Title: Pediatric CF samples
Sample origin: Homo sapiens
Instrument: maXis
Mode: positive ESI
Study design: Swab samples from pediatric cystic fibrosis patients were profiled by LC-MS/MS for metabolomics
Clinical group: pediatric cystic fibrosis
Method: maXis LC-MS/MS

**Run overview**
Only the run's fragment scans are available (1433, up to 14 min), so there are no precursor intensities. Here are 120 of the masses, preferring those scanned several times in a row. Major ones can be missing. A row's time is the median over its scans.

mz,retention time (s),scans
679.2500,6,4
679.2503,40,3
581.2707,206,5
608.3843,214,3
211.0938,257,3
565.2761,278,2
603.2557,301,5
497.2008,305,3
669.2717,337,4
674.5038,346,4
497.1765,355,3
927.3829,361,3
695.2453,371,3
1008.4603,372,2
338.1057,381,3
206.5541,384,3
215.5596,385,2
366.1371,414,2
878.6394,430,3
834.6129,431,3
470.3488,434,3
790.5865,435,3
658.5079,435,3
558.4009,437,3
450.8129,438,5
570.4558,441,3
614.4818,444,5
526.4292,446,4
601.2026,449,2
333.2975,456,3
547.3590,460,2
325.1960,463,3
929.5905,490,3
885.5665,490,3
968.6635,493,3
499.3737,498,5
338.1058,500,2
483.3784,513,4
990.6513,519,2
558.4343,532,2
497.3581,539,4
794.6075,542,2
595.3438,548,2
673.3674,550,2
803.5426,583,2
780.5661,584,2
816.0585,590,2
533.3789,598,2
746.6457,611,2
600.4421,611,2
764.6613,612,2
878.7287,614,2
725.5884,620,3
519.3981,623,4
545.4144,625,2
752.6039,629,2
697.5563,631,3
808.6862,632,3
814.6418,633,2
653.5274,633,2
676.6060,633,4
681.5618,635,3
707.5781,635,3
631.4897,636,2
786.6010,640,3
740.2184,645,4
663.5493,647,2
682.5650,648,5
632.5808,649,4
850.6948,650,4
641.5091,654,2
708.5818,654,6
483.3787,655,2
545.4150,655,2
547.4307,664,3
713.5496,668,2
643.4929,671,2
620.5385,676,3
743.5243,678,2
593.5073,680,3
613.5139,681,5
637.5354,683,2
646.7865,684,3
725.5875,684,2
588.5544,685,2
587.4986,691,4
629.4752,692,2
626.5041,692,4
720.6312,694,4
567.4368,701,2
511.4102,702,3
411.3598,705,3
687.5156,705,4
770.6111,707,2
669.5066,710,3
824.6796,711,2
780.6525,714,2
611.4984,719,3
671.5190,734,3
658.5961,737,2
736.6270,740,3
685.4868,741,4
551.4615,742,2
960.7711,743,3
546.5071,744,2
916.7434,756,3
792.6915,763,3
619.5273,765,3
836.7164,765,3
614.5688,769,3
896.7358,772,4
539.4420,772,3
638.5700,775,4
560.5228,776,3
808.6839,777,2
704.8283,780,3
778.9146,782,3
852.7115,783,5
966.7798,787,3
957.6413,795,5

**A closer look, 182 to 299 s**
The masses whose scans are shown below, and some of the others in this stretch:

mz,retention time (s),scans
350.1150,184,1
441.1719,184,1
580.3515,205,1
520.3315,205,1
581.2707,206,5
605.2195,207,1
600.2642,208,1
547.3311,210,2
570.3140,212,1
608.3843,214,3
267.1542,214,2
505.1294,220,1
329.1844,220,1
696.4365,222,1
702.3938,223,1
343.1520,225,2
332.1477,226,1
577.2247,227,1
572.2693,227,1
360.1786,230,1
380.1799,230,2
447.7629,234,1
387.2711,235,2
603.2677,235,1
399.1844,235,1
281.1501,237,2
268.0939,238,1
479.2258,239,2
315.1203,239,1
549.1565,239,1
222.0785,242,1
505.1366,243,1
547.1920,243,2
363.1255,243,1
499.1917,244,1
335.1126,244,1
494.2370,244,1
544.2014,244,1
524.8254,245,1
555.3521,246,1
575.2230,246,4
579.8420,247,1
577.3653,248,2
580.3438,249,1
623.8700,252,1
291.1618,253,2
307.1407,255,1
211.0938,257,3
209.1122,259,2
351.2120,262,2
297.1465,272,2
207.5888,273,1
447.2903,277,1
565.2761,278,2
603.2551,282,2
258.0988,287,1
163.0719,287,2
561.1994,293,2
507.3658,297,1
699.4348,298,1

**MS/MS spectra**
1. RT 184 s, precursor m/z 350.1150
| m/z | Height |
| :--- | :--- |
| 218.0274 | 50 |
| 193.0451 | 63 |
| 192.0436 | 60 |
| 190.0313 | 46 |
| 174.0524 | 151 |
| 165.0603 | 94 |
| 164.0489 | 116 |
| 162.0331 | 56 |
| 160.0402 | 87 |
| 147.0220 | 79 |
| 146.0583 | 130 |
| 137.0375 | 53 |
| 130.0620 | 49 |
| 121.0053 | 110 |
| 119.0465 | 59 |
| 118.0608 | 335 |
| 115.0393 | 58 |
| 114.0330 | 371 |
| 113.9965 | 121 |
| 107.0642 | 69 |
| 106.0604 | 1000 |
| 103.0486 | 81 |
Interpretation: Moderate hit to Ampicillin, CC1(C)SC2C(NC(=O)C(N)c3ccccc3)C(=O)N2C1C(=O)O; C16H19N3O4S as [M+H]+. The formula is firmer than the structure.
Annotated peaks:
- 118.0608: C3H8N3O2+
- 121.0053: C2H5N2O2S+

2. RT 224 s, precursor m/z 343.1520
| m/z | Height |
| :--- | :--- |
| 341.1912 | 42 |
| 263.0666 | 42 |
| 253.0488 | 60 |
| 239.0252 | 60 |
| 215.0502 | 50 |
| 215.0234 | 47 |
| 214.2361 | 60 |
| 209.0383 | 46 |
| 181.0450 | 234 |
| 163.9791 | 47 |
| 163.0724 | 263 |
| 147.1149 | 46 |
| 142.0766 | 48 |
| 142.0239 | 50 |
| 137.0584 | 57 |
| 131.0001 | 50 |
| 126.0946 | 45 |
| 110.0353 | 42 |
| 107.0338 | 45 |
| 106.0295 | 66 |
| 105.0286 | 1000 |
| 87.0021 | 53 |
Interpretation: Composition C20H23O5+; not identified further. Some main peaks are unassigned, so the spectrum may be mixed.

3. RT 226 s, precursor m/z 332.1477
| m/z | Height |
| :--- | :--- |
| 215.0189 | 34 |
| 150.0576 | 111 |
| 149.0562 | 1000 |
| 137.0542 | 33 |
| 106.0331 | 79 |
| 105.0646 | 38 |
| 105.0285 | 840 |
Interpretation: Composition C18H22NO5+; not identified further. A better scan would help confirm this. Some main peaks are unassigned, so the spectrum may be mixed.

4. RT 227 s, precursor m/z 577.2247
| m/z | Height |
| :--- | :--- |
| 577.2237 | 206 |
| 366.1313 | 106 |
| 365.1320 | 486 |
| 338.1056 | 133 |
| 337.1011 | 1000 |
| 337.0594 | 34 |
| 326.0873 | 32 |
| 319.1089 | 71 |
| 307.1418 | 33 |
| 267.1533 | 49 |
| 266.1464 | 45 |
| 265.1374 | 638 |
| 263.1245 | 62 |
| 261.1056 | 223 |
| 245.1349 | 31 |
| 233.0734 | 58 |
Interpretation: Composition C27H38NaO12+; not identified further. Another ion of the same compound would help confirm this. Some main peaks are unassigned, so the spectrum may be mixed.

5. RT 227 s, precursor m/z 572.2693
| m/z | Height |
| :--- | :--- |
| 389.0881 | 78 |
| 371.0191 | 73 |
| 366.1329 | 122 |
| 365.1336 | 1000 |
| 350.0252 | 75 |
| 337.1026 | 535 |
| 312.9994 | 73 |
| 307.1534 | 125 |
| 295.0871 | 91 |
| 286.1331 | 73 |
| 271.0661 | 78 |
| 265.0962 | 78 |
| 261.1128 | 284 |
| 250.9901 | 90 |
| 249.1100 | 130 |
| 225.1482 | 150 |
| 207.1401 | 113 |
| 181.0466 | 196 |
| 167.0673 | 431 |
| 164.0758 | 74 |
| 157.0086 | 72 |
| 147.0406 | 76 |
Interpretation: Composition C27H42NO12+; not identified further. A better scan would help confirm this.

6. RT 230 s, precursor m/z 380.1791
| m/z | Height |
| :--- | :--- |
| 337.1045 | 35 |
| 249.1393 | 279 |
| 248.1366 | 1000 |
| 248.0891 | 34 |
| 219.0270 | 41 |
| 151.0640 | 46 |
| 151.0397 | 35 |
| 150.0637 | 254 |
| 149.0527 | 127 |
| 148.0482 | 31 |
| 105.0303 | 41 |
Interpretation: Likely CCCCCC(=O)Cc1cnc2ccn(C3OC(CO)C(O)C3O)c(=O)n12 (C18H25N3O6, [M+H]+). Class: Pyrimidine nucleosides.
Ranked candidates for C18H25N3O6 [M+H]+:
- CCCCCC(=O)Cc1cnc2ccn(C3OC(CO)C(O)C3O)c(=O)n12 0.73
- something else 0.27

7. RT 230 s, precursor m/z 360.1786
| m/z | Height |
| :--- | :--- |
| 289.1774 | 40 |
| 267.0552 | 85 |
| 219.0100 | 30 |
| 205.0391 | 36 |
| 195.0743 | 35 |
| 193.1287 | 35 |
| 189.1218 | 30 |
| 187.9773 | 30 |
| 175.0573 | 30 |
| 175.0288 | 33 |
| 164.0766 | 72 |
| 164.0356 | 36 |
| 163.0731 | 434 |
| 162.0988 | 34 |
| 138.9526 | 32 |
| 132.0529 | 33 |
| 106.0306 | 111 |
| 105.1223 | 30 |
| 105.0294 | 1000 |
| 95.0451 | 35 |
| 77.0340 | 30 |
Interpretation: Composition C20H26NO5+; not identified further. A better scan would help confirm this. Some main peaks are unassigned, so the spectrum may be mixed.

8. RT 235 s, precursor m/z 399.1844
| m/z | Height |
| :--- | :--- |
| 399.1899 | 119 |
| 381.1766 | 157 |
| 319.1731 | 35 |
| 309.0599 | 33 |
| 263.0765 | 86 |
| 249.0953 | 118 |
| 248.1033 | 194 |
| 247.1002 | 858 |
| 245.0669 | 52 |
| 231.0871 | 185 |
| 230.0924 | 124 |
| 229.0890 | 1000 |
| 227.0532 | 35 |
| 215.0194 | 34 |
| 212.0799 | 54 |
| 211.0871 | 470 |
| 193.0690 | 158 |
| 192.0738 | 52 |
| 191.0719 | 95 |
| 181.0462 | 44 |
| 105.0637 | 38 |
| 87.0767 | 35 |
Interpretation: Ranked ion formulas (unconfirmed): C15H28N4NaO7+ 0.09.

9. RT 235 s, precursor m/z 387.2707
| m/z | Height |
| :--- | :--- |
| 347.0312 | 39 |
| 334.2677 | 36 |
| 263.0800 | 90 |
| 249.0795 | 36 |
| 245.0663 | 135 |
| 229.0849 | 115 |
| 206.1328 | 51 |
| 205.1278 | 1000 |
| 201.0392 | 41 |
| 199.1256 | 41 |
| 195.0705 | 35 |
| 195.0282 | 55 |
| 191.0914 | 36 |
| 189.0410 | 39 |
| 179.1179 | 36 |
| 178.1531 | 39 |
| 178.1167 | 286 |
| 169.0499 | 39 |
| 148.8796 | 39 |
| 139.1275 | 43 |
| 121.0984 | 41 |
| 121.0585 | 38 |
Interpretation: Composition C20H36N4NaO2+; not identified further. A better scan would help confirm this. Some main peaks are unassigned, so the spectrum may be mixed.

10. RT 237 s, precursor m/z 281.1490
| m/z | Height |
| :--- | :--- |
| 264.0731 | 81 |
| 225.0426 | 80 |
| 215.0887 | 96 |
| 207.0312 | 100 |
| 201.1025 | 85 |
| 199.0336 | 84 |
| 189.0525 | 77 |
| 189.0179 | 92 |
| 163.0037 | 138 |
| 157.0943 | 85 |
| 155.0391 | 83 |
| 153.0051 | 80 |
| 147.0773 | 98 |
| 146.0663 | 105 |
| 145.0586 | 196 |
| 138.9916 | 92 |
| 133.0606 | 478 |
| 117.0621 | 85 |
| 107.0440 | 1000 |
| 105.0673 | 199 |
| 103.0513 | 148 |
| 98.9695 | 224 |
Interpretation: Tentative composition C14H21N2O4+.
Annotated peaks:
- 107.0440: C2H7N2O3+ (C12H14O lost)
- 133.0606: C4H9N2O3+ (C10H12O lost)
- 201.1025: C12H13N2O+

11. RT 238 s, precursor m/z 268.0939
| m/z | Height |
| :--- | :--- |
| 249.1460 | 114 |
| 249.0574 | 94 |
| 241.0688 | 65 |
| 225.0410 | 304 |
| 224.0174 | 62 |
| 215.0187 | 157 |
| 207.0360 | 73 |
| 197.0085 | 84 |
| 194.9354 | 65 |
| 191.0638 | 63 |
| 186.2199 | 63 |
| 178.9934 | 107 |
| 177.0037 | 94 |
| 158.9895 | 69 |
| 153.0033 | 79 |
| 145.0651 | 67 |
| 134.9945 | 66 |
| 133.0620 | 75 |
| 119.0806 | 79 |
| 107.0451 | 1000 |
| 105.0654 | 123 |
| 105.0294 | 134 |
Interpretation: Fragments with one fitting formula: 119.0806 C4H11N2O2+, 105.0654 C3H9N2O2+.

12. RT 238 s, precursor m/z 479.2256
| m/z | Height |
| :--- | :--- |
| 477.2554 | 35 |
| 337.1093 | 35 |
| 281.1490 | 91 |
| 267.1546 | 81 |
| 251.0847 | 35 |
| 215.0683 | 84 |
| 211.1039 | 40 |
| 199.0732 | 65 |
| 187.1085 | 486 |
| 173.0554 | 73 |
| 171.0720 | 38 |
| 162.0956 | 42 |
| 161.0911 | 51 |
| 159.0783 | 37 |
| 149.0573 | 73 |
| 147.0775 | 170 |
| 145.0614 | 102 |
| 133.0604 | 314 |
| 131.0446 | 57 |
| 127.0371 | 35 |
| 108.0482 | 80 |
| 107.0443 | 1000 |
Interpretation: Composition C25H35O9+; not identified further. A better scan would help confirm this. Some main peaks are unassigned, so the spectrum may be mixed.

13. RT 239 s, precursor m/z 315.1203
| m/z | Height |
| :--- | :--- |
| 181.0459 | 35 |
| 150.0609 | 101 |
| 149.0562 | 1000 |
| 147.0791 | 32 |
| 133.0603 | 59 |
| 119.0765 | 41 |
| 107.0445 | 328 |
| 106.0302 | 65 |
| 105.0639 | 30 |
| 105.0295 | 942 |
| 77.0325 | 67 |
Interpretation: Tentative composition C18H19O5+. A better scan would help confirm this. Some main peaks are unassigned, so the spectrum may be mixed.

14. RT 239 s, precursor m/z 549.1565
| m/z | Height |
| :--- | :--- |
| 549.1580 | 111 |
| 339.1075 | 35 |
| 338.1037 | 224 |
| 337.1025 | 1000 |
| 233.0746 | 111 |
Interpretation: [M+Na]+ of C24H30O13; a weak lead is COc1cc(C(=O)OCC2OC(Oc3cc(OC)c(OC)c(OC)c3)C(O)C(O)C2O)cc(OC)c1O or something close to it. Another ion of the same compound would help confirm this.
Annotated peaks:
- 337.1025: C18H18NaO5+
- 549.1580: C24H30NaO13+ (precursor)

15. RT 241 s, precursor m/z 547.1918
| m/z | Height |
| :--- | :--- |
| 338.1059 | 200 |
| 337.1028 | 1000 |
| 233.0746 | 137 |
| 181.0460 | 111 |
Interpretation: Ranked ion formulas (unconfirmed): C27H35N2O6S2+ 0.15.

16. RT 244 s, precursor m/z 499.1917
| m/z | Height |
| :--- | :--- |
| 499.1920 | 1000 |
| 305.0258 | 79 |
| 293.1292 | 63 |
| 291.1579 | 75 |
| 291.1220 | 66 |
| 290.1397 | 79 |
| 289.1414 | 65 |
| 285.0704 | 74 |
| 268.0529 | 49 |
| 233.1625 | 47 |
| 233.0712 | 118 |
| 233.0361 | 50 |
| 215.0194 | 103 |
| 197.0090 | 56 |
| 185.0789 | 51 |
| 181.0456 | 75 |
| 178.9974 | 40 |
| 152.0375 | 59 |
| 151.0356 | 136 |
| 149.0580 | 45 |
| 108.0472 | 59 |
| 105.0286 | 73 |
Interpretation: Tentative composition C25H32NaO9+. Another ion of the same compound would help confirm this.

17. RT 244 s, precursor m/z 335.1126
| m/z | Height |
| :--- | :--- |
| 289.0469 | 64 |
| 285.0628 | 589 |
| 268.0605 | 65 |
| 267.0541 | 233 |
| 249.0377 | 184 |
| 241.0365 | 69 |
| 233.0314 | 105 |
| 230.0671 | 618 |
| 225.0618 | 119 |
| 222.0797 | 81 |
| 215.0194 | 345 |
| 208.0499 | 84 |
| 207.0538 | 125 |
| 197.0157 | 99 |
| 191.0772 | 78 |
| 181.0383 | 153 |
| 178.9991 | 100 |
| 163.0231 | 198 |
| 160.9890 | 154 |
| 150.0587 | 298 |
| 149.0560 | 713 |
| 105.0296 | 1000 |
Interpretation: Reads as metal adduct ion.

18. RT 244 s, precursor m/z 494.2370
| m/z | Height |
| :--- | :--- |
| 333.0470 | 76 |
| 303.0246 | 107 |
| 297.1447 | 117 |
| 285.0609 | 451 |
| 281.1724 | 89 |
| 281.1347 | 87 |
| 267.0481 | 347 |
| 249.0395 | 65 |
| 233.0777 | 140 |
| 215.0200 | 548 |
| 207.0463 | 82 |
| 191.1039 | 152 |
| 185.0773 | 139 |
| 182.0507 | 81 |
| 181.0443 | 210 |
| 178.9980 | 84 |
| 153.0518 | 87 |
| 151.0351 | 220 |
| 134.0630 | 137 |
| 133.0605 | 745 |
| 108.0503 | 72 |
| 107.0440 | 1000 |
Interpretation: Composition C25H36NO9+; not identified further. Some main peaks are unassigned, so the spectrum may be mixed.

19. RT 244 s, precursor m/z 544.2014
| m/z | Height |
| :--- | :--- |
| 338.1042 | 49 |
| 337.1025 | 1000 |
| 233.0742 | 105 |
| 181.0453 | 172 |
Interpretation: Elutes with scan 14, and the two masses fit one molecule, C24H30O13, as [M+Na]+ there and [M+NH4]+ here. The ion is then C24H34NO13+.

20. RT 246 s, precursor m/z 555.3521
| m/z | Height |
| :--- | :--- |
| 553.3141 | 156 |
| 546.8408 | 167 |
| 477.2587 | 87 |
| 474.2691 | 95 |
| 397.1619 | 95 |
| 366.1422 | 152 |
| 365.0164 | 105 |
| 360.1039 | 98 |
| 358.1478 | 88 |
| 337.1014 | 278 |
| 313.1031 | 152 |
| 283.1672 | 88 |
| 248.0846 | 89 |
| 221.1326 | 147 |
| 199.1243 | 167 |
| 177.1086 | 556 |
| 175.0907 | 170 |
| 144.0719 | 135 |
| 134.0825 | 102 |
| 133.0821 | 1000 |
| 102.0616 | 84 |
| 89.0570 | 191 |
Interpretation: Tentative composition C30H51O9+. A better scan would help confirm this. Some main peaks are unassigned, so the spectrum may be mixed.

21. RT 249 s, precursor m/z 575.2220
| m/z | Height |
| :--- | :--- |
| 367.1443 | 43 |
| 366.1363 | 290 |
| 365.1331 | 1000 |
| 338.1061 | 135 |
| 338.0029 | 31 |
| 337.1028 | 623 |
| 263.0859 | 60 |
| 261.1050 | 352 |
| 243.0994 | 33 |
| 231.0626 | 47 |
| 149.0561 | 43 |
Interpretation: Ion C31H36NaO9+, likely [M+Na]+ of C31H36O9; structure open.
Annotated peaks:
- 149.0561: C7H10NaO2+
- 231.0626: C11H12NaO4+
- 263.0859: C21H11+
- 337.1028: C18H18NaO5+
- 365.1331: C20H22NaO5+

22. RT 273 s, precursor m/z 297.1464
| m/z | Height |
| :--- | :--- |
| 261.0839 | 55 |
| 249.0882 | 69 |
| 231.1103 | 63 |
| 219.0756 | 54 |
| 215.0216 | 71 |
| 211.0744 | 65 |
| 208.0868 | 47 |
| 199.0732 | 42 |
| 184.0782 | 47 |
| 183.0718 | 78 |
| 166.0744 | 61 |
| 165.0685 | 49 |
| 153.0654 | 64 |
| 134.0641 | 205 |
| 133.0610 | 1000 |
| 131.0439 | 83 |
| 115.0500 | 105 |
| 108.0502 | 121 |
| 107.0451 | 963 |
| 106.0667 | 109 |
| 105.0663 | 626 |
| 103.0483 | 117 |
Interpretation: Tentative composition C19H21O3+. Some main peaks are unassigned, so the spectrum may be mixed.

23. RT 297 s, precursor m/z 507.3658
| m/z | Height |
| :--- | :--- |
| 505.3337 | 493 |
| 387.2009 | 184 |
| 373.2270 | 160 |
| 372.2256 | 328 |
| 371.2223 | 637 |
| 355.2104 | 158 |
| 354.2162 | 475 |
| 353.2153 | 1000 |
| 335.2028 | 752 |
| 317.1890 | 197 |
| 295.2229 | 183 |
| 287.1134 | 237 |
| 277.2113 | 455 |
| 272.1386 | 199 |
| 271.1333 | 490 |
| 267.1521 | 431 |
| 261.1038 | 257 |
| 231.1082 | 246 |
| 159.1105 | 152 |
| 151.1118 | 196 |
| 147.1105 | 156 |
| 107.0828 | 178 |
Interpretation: Fragments with one fitting formula: 151.1118 C10H15O+.

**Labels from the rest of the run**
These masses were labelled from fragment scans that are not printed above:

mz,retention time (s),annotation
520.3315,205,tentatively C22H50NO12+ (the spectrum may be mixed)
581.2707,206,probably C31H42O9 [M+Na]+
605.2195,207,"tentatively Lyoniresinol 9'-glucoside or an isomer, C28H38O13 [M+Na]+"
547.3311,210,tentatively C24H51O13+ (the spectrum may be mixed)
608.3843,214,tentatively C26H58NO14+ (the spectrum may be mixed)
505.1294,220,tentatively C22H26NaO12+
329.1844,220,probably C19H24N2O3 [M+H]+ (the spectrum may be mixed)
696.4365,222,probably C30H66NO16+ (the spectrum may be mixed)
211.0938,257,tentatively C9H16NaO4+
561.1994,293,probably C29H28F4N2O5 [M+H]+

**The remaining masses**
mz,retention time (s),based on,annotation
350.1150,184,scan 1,"tentatively Ampicillin or an isomer, C16H19N3O4S [M+H]+"
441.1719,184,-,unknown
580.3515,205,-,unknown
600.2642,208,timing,probably [M+NH4]+ of the molecule that gives 605.2195 (tentatively Lyoniresinol 9'-glucoside or an isomer)
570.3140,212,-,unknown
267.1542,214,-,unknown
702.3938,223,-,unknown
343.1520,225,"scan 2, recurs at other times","probably C20H23O5+ (the spectrum may be mixed) (perhaps background, or a peak's tail)"
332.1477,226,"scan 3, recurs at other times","probably C18H22NO5+ (the spectrum may be mixed) (perhaps background, or a peak's tail)"
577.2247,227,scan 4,probably C27H38NaO12+ (the spectrum may be mixed)
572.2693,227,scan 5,probably C27H42NO12+
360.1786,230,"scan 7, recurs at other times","probably C20H26NO5+ (the spectrum may be mixed) (perhaps background, or a peak's tail)"
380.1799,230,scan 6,"likely CCCCCC(=O)Cc1cnc2ccn(C3OC(CO)C(O)C3O)c(=O)n12, C18H25N3O6 [M+H]+"
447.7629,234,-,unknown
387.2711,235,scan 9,probably C20H36N4NaO2+ (the spectrum may be mixed)
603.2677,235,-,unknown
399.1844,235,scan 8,unknown
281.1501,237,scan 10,tentatively C14H21N2O4+
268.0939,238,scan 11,unknown
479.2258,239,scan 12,probably C25H35O9+ (the spectrum may be mixed)
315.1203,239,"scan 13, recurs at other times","tentatively C18H19O5+ (the spectrum may be mixed) (perhaps background, or a peak's tail)"
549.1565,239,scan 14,"tentatively COc1cc(C(=O)OCC2OC(Oc3cc(OC)c(OC)c(OC)c3)C(O)C(O)C2O)cc(OC)c1O or an isomer, C24H30O13 [M+Na]+"
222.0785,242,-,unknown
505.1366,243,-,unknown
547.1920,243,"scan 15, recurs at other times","unknown (perhaps background, or a peak's tail)"
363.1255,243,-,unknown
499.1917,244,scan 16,tentatively C25H32NaO9+
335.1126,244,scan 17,probably a metal adduct ion
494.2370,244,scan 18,probably C25H36NO9+ (the spectrum may be mixed)
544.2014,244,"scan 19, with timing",probably [M+NH4]+ of the molecule that gives 549.1565 (C24H30O13)
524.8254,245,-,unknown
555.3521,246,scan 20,tentatively C30H51O9+ (the spectrum may be mixed)
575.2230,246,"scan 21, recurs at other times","probably C31H36O9 [M+Na]+ (perhaps background, or a peak's tail)"
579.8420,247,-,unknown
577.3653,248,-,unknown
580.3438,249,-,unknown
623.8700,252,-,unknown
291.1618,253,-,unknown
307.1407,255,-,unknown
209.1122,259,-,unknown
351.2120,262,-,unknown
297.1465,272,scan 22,tentatively C19H21O3+ (the spectrum may be mixed)
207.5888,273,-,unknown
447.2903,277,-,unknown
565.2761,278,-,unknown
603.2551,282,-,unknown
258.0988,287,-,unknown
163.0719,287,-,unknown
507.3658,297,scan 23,unknown
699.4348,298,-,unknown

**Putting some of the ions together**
- At 207 s, 2 masses probably come from one molecule, tentatively Lyoniresinol 9'-glucoside or an isomer (C28H38O13): 605.2195 [M+Na]+ and 600.2642 [M+NH4]+.
- At 239 s, 2 masses probably come from one molecule, tentatively COc1cc(C(=O)OCC2OC(Oc3cc(OC)c(OC)c(OC)c3)C(O)C(O)C2O)cc(OC)c1O or an isomer (C24H30O13): 549.1565 [M+Na]+ and 544.2014 [M+NH4]+.